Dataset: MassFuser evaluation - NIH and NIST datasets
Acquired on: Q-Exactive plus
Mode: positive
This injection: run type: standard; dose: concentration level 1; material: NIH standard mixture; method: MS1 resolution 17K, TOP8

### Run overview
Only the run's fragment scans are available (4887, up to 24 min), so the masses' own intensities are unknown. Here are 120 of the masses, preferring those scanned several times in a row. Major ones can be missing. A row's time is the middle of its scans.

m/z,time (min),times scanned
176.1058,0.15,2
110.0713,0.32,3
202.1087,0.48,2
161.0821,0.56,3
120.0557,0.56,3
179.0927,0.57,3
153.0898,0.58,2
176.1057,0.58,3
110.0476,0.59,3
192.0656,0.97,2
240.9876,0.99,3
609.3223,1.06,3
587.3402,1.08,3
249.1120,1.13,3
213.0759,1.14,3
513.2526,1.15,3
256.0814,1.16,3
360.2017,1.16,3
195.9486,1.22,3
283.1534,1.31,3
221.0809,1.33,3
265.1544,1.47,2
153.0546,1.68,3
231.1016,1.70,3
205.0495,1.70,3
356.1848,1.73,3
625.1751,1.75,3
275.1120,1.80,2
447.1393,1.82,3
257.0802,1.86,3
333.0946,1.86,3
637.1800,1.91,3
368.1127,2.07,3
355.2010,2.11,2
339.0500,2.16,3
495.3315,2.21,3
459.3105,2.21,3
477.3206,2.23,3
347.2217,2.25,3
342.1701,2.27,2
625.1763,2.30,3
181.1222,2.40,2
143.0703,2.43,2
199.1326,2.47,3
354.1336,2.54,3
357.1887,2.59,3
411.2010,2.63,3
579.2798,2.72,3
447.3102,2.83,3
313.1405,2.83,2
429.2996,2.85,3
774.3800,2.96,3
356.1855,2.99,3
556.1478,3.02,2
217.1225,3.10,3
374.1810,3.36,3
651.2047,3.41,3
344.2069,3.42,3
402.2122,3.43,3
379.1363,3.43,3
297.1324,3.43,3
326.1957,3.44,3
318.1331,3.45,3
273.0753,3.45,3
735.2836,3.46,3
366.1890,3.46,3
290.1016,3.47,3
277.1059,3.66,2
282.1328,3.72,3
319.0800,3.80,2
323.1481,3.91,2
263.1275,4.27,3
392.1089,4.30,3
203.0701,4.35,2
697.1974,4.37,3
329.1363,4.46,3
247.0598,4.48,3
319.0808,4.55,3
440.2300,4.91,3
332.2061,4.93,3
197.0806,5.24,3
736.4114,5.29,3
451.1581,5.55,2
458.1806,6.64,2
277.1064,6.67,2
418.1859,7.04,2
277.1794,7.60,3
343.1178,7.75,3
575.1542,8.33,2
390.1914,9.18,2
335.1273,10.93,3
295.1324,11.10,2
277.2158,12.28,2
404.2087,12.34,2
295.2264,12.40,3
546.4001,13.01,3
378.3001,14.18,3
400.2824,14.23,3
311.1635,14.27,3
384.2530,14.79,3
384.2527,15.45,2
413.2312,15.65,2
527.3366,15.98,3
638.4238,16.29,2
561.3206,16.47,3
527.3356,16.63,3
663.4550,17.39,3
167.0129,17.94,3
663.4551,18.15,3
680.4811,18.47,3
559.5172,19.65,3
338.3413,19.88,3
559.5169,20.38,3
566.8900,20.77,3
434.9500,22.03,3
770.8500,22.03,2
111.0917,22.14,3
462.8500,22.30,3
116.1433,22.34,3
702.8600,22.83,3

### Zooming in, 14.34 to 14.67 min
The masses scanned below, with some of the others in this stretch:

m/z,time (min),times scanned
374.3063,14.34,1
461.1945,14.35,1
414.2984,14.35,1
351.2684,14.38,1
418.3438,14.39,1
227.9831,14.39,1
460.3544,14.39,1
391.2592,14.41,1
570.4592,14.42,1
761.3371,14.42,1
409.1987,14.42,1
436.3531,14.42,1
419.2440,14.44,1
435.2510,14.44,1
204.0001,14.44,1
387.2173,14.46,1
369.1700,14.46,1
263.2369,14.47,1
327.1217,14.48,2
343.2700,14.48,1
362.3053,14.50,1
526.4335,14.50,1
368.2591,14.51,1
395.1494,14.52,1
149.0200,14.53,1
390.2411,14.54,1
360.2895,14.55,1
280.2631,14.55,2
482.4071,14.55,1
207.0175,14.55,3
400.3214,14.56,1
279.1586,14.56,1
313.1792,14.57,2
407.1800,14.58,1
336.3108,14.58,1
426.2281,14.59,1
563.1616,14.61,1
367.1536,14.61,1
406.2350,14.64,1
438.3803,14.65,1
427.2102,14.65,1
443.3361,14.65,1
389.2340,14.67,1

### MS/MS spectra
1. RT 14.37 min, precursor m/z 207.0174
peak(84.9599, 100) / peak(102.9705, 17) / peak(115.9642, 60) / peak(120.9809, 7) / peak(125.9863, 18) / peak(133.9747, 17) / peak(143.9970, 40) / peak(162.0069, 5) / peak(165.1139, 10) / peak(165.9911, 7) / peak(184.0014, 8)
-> Reads as inorganic or metal-containing ion.

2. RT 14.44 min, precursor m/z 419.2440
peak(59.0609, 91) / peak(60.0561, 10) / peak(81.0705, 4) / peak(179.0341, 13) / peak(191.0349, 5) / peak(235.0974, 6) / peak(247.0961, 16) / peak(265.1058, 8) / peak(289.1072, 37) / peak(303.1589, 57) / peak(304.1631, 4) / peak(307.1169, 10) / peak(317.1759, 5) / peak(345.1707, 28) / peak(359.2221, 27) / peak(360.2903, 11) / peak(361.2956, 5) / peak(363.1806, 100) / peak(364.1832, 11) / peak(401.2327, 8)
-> Likely formula C24H34O6 ([M+H]+, ion C24H35O6+).
Annotated peaks: 401.2327 = C24H33O5+; 363.1806 = C20H27O6+; 359.2221 = C22H31O4+; 345.1707 = C20H25O5+; 317.1759 = C19H25O4+; 307.1169 = C16H19O6+; 303.1589 = C18H23O4+; 289.1072 = C16H17O5+; 265.1058 = C14H17O5+; 247.0961 = C14H15O4+; 235.0974 = C13H15O4+; 191.0349 = C10H7O4+; 179.0341 = C9H7O4+; 81.0705 = C6H9+

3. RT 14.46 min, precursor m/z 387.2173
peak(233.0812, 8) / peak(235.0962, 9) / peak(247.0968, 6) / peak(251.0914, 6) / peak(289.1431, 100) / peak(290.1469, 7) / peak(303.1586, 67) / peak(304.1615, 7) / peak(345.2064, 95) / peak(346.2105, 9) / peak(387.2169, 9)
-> Composition C23H31O5+; not identified further.
Annotated peaks: 387.2169 = precursor; 345.2064 = C21H29O4+; 303.1586 = C18H23O4+; 289.1431 = C17H21O4+; 251.0914 = C13H15O5+; 247.0968 = C14H15O4+; 235.0962 = C13H15O4+; 233.0812 = C13H13O4+

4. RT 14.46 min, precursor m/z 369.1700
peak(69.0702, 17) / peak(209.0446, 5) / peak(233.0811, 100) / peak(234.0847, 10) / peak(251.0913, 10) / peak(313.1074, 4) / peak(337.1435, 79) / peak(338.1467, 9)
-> Likely formula C22H24O5 ([M+H]+, ion C22H25O5+).
Annotated peaks: 337.1435 = C21H21O4+; 313.1074 = C18H17O5+; 251.0913 = C13H15O5+; 233.0811 = C13H13O4+; 209.0446 = C10H9O5+; 69.0702 = C5H9+

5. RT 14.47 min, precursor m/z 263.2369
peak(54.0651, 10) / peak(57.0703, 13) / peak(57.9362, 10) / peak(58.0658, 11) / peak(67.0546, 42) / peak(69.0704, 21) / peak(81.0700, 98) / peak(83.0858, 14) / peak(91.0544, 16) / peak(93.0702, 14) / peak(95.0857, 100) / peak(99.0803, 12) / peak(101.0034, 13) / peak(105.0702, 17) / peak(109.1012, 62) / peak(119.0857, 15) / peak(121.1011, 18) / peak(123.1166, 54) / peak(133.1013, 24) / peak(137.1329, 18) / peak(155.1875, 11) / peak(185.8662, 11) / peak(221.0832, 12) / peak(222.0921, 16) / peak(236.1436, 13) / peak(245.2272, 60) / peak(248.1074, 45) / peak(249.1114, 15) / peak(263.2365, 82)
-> Composition C18H31O+; not identified further.
Annotated peaks: 263.2365 = precursor; 245.2272 = C18H29+; 137.1329 = C10H17+; 133.1013 = C10H13+; 123.1166 = C9H15+; 121.1011 = C9H13+; 119.0857 = C9H11+; 109.1012 = C8H13+; 105.0702 = C8H9+; 99.0803 = C6H11O+; 95.0857 = C7H11+; 93.0702 = C7H9+; 91.0544 = C7H7+; 83.0858 = C6H11+; 81.0700 = C6H9+; 69.0704 = C5H9+; 67.0546 = C5H7+; 57.0703 = C4H9+

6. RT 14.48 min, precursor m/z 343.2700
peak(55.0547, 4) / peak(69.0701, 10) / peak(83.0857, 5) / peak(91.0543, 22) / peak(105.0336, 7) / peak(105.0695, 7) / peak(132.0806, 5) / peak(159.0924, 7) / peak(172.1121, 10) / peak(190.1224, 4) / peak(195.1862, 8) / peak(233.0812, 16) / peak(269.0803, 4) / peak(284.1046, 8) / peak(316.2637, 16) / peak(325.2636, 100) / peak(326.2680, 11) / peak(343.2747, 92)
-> Low-mass fragments fit 105.0695 C8H9+, 91.0543 C7H7+, 69.0701 C5H9+.

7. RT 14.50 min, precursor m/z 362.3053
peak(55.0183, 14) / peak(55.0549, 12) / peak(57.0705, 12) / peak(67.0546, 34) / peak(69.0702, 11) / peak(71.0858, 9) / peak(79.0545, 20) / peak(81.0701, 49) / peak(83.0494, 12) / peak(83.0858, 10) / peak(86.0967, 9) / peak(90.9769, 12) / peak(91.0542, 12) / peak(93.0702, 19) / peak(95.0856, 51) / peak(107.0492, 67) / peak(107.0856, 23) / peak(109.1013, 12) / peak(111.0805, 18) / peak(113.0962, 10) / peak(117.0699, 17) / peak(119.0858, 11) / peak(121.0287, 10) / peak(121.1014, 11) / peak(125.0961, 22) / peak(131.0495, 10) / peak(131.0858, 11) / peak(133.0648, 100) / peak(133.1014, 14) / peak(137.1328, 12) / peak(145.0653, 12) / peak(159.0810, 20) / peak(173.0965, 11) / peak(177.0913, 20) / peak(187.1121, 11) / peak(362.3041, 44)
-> The ion is best explained as C23H40NO2+.
Annotated peaks: 362.3041 = precursor; 187.1121 = C13H15O+; 177.0913 = C11H13O2+; 173.0965 = C12H13O+; 159.0810 = C11H11O+; 145.0653 = C10H9O+; 137.1328 = C10H17+; 133.1014 = C10H13+; 133.0648 = C9H9O+; 131.0858 = C10H11+; 131.0495 = C9H7O+; 125.0961 = C8H13O+; 121.1014 = C9H13+; 121.0287 = C7H5O2+; 119.0858 = C9H11+; 117.0699 = C9H9+; 113.0962 = C7H13O+; 111.0805 = C7H11O+; 109.1013 = C8H13+; 107.0856 = C8H11+; 107.0492 = C7H7O+; 95.0856 = C7H11+; 93.0702 = C7H9+; 91.0542 = C7H7+; 86.0967 = C5H12N+; 83.0858 = C6H11+; 83.0494 = C5H7O+; 81.0701 = C6H9+; 79.0545 = C6H7+; 71.0858 = C5H11+; 69.0702 = C5H9+; 67.0546 = C5H7+; 57.0705 = C4H9+; 55.0549 = C4H7+; 55.0183 = C3H3O+

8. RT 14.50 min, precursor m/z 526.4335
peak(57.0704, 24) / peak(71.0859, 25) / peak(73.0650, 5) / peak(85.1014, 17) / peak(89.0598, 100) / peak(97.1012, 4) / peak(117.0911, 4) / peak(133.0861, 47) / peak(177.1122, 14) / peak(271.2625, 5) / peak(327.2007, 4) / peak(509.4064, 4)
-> [M+NH4]+ of C27H56O8; a weak lead is CCCCCCCCCCCCCOCCOCCOCCOCCOCCOCCOCCO or something close to it.
Annotated peaks: 509.4064 = C27H57O8+; 327.2007 = C14H31O8+; 271.2625 = C17H35O2+; 117.0911 = C6H13O2+; 97.1012 = C7H13+; 85.1014 = C6H13+; 73.0650 = C4H9O+; 71.0859 = C5H11+; 57.0704 = C4H9+

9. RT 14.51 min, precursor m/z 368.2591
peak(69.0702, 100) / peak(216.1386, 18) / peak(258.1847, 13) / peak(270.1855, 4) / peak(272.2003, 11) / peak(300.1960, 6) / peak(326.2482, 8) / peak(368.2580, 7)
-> Ion formula probably C24H34NO2+.
Annotated peaks: 368.2580 = precursor; 326.2482 = C22H32NO+; 300.1960 = C19H26NO2+; 272.2003 = C18H26NO+; 270.1855 = C18H24NO+; 258.1847 = C17H24NO+; 216.1386 = C14H18NO+; 69.0702 = C5H9+

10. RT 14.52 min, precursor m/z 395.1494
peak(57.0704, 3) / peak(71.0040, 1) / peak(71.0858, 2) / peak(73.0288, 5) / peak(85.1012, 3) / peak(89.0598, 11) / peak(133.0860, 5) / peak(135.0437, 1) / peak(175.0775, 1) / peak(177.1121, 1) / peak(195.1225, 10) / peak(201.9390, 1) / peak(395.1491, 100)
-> The ion is best explained as C23H23O6+.
Annotated peaks: 395.1491 = precursor; 135.0437 = C8H7O2+; 85.1012 = C6H13+; 73.0288 = C3H5O2+; 71.0858 = C5H11+; 57.0704 = C4H9+

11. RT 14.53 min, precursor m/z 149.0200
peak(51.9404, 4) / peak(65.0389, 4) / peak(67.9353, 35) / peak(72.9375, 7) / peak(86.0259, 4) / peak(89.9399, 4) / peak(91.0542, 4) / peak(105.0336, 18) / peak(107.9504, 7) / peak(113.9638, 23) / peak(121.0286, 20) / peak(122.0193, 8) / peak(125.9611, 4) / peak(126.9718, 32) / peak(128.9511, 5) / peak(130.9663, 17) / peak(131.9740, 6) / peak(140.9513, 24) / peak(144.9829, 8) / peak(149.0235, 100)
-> Reads as inorganic or metal-containing ion.

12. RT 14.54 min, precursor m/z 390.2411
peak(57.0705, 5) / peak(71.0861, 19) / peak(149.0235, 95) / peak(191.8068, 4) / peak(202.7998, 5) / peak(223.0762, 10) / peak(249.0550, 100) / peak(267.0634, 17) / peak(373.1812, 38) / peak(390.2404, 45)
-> Low-mass fragments fit 71.0861 C5H11+, 57.0705 C4H9+.

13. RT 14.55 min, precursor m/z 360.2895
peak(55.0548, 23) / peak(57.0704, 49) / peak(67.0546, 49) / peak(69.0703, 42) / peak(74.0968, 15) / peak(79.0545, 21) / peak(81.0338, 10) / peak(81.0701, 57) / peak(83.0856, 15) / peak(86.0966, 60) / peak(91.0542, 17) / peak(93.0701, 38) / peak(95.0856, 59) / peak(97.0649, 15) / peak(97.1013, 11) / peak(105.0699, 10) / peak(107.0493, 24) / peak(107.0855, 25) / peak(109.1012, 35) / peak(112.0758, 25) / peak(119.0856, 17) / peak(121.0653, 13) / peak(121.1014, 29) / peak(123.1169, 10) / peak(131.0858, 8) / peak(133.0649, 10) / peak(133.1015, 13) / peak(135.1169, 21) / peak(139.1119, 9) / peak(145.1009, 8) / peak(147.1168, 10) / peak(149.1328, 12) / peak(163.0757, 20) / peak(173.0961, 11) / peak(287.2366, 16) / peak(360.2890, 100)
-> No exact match. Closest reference: FA 20:3;O2 amide of piperidine ([M+H-H2O]+ 388.3210), shifted by -28.0313 (-C2H4). That gives C23H38NO2+. The link is tentative.
Annotated peaks: 360.2890 = precursor; 147.1168 = C11H15+; 145.1009 = C11H13+; 139.1119 = C9H15O+; 135.1169 = C10H15+; 133.1015 = C10H13+; 133.0649 = C9H9O+; 131.0858 = C10H11+; 121.1014 = C9H13+; 119.0856 = C9H11+; 112.0758 = C6H10NO+; 109.1012 = C8H13+; 107.0855 = C8H11+; 107.0493 = C7H7O+; 105.0699 = C8H9+; 97.0649 = C6H9O+; 95.0856 = C7H11+; 93.0701 = C7H9+; 91.0542 = C7H7+; 86.0966 = C5H12N+; 81.0701 = C6H9+; 81.0338 = C5H5O+; 79.0545 = C6H7+; 69.0703 = C5H9+; 67.0546 = C5H7+; 57.0704 = C4H9+; 55.0548 = C4H7+

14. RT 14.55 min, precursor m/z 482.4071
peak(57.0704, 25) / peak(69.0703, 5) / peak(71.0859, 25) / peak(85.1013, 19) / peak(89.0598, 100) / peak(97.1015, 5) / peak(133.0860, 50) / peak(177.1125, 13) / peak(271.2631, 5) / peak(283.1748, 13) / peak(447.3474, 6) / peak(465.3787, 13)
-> Likely formula C25H52O7 ([M+NH4]+, ion C25H56NO7+). Class: Organooxygen compounds.
Annotated peaks: 465.3787 = C25H53O7+; 283.1748 = C12H27O7+; 97.1015 = C7H13+; 85.1013 = C6H13+; 71.0859 = C5H11+; 69.0703 = C5H9+; 57.0704 = C4H9+

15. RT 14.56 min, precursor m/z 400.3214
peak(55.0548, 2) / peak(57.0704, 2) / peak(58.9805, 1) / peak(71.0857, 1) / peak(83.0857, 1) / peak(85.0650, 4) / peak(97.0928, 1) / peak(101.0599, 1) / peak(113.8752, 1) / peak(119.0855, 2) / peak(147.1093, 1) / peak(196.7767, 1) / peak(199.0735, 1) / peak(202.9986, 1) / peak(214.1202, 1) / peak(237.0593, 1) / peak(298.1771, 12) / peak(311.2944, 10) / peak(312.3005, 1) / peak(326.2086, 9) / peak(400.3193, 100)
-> Low-mass fragments fit 119.0855 C9H11+, 101.0599 C5H9O2+, 85.0650 C5H9O+, 83.0857 C6H11+, 71.0857 C5H11+, 57.0704 C4H9+, 55.0548 C4H7+.

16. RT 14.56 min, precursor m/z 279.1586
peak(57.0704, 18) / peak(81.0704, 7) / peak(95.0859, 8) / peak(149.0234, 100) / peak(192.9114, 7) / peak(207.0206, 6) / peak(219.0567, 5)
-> Likely formula C16H22O4 ([M+H]+, ion C16H23O4+).
Annotated peaks: 149.0234 = C8H5O3+; 95.0859 = C7H11+; 81.0704 = C6H9+; 57.0704 = C4H9+

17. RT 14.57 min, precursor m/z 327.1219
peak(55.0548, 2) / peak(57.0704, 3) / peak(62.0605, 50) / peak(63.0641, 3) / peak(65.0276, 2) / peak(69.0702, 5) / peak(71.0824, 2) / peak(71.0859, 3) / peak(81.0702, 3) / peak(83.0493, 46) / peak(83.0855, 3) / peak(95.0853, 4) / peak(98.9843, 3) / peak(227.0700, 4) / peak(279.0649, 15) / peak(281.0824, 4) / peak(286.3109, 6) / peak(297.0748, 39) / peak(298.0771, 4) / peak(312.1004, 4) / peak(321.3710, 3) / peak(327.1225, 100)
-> Ion formula probably C19H19O5+.
Annotated peaks: 327.1225 = precursor; 297.0748 = C17H13O5+; 281.0824 = C17H13O4+; 279.0649 = C17H11O4+; 227.0700 = C14H11O3+; 95.0853 = C7H11+; 83.0855 = C6H11+; 83.0493 = C5H7O+; 81.0702 = C6H9+; 71.0859 = C5H11+; 69.0702 = C5H9+; 57.0704 = C4H9+; 55.0548 = C4H7+

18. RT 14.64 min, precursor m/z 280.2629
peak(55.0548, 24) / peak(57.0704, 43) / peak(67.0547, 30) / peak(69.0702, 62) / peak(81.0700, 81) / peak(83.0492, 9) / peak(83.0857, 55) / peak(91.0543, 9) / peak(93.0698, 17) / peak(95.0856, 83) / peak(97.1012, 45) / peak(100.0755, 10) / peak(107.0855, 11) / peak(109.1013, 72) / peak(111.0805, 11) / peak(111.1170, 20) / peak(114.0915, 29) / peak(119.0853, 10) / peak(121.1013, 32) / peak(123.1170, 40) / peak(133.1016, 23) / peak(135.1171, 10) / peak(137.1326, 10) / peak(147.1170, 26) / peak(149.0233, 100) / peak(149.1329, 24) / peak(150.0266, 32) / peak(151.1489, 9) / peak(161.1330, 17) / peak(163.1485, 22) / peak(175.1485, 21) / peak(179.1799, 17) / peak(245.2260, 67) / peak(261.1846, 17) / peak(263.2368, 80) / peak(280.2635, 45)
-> Composition C18H34NO+; not identified further.
Annotated peaks: 280.2635 = precursor; 263.2368 = C18H31O+; 245.2260 = C18H29+; 179.1799 = C13H23+; 163.1485 = C12H19+; 151.1489 = C11H19+; 149.1329 = C11H17+; 147.1170 = C11H15+; 137.1326 = C10H17+; 135.1171 = C10H15+; 133.1016 = C10H13+; 123.1170 = C9H15+; 121.1013 = C9H13+; 119.0853 = C9H11+; 114.0915 = C6H12NO+; 111.1170 = C8H15+; 111.0805 = C7H11O+; 109.1013 = C8H13+; 107.0855 = C8H11+; 100.0755 = C5H10NO+; 97.1012 = C7H13+; 95.0856 = C7H11+; 93.0698 = C7H9+; 91.0543 = C7H7+; 83.0857 = C6H11+; 83.0492 = C5H7O+; 81.0700 = C6H9+; 69.0702 = C5H9+; 67.0547 = C5H7+; 57.0704 = C4H9+; 55.0548 = C4H7+

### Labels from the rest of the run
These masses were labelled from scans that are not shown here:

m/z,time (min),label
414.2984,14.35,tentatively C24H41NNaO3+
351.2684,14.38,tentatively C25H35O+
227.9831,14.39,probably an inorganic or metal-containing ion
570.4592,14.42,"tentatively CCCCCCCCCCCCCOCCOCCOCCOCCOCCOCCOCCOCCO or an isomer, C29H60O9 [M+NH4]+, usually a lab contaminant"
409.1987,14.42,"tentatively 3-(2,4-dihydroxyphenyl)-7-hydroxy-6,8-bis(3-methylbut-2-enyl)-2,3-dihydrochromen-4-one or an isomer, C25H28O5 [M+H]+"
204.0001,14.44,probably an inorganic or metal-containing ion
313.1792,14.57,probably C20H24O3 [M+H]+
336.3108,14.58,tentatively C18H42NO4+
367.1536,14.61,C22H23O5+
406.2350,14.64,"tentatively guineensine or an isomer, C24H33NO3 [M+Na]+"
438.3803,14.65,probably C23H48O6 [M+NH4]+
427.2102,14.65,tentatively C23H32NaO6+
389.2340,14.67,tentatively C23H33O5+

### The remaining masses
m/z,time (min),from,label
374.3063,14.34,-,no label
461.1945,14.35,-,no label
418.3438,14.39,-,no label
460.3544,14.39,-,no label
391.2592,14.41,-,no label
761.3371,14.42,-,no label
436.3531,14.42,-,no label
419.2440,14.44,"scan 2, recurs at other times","probably C24H34O6 [M+H]+ (perhaps background, or a peak's tail)"
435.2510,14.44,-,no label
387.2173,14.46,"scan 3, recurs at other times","C23H31O5+ (perhaps background, or a peak's tail)"
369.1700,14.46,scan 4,probably C22H24O5 [M+H]+
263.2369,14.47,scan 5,C18H31O+
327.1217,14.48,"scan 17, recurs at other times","tentatively C19H19O5+ (perhaps background, or a peak's tail)"
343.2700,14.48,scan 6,no label
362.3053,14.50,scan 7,C23H40NO2+
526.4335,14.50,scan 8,"tentatively CCCCCCCCCCCCCOCCOCCOCCOCCOCCOCCOCCO or an isomer, C27H56O8 [M+NH4]+, usually a lab contaminant"
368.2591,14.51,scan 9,tentatively C24H34NO2+
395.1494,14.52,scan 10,C23H23O6+
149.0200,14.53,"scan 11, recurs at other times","probably an inorganic or metal-containing ion (perhaps background, or a peak's tail)"
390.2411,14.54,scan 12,no label
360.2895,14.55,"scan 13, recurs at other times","C23H38NO2+ (perhaps background, or a peak's tail)"
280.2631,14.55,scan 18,C18H34NO+
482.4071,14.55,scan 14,probably C25H52O7 [M+NH4]+
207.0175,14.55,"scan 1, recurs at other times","probably an inorganic or metal-containing ion (perhaps background, or a peak's tail)"
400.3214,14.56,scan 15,no label
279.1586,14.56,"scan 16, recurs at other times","probably C16H22O4 [M+H]+ (perhaps background, or a peak's tail)"
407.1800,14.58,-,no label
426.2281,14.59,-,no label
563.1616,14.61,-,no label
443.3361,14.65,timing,probably [M+Na]+ of the molecule that gives 438.3803 (C23H48O6)

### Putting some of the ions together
- At 14.65 min, 2 masses probably come from one molecule, C23H48O6: 438.3803 [M+NH4]+ and 443.3361 [M+Na]+.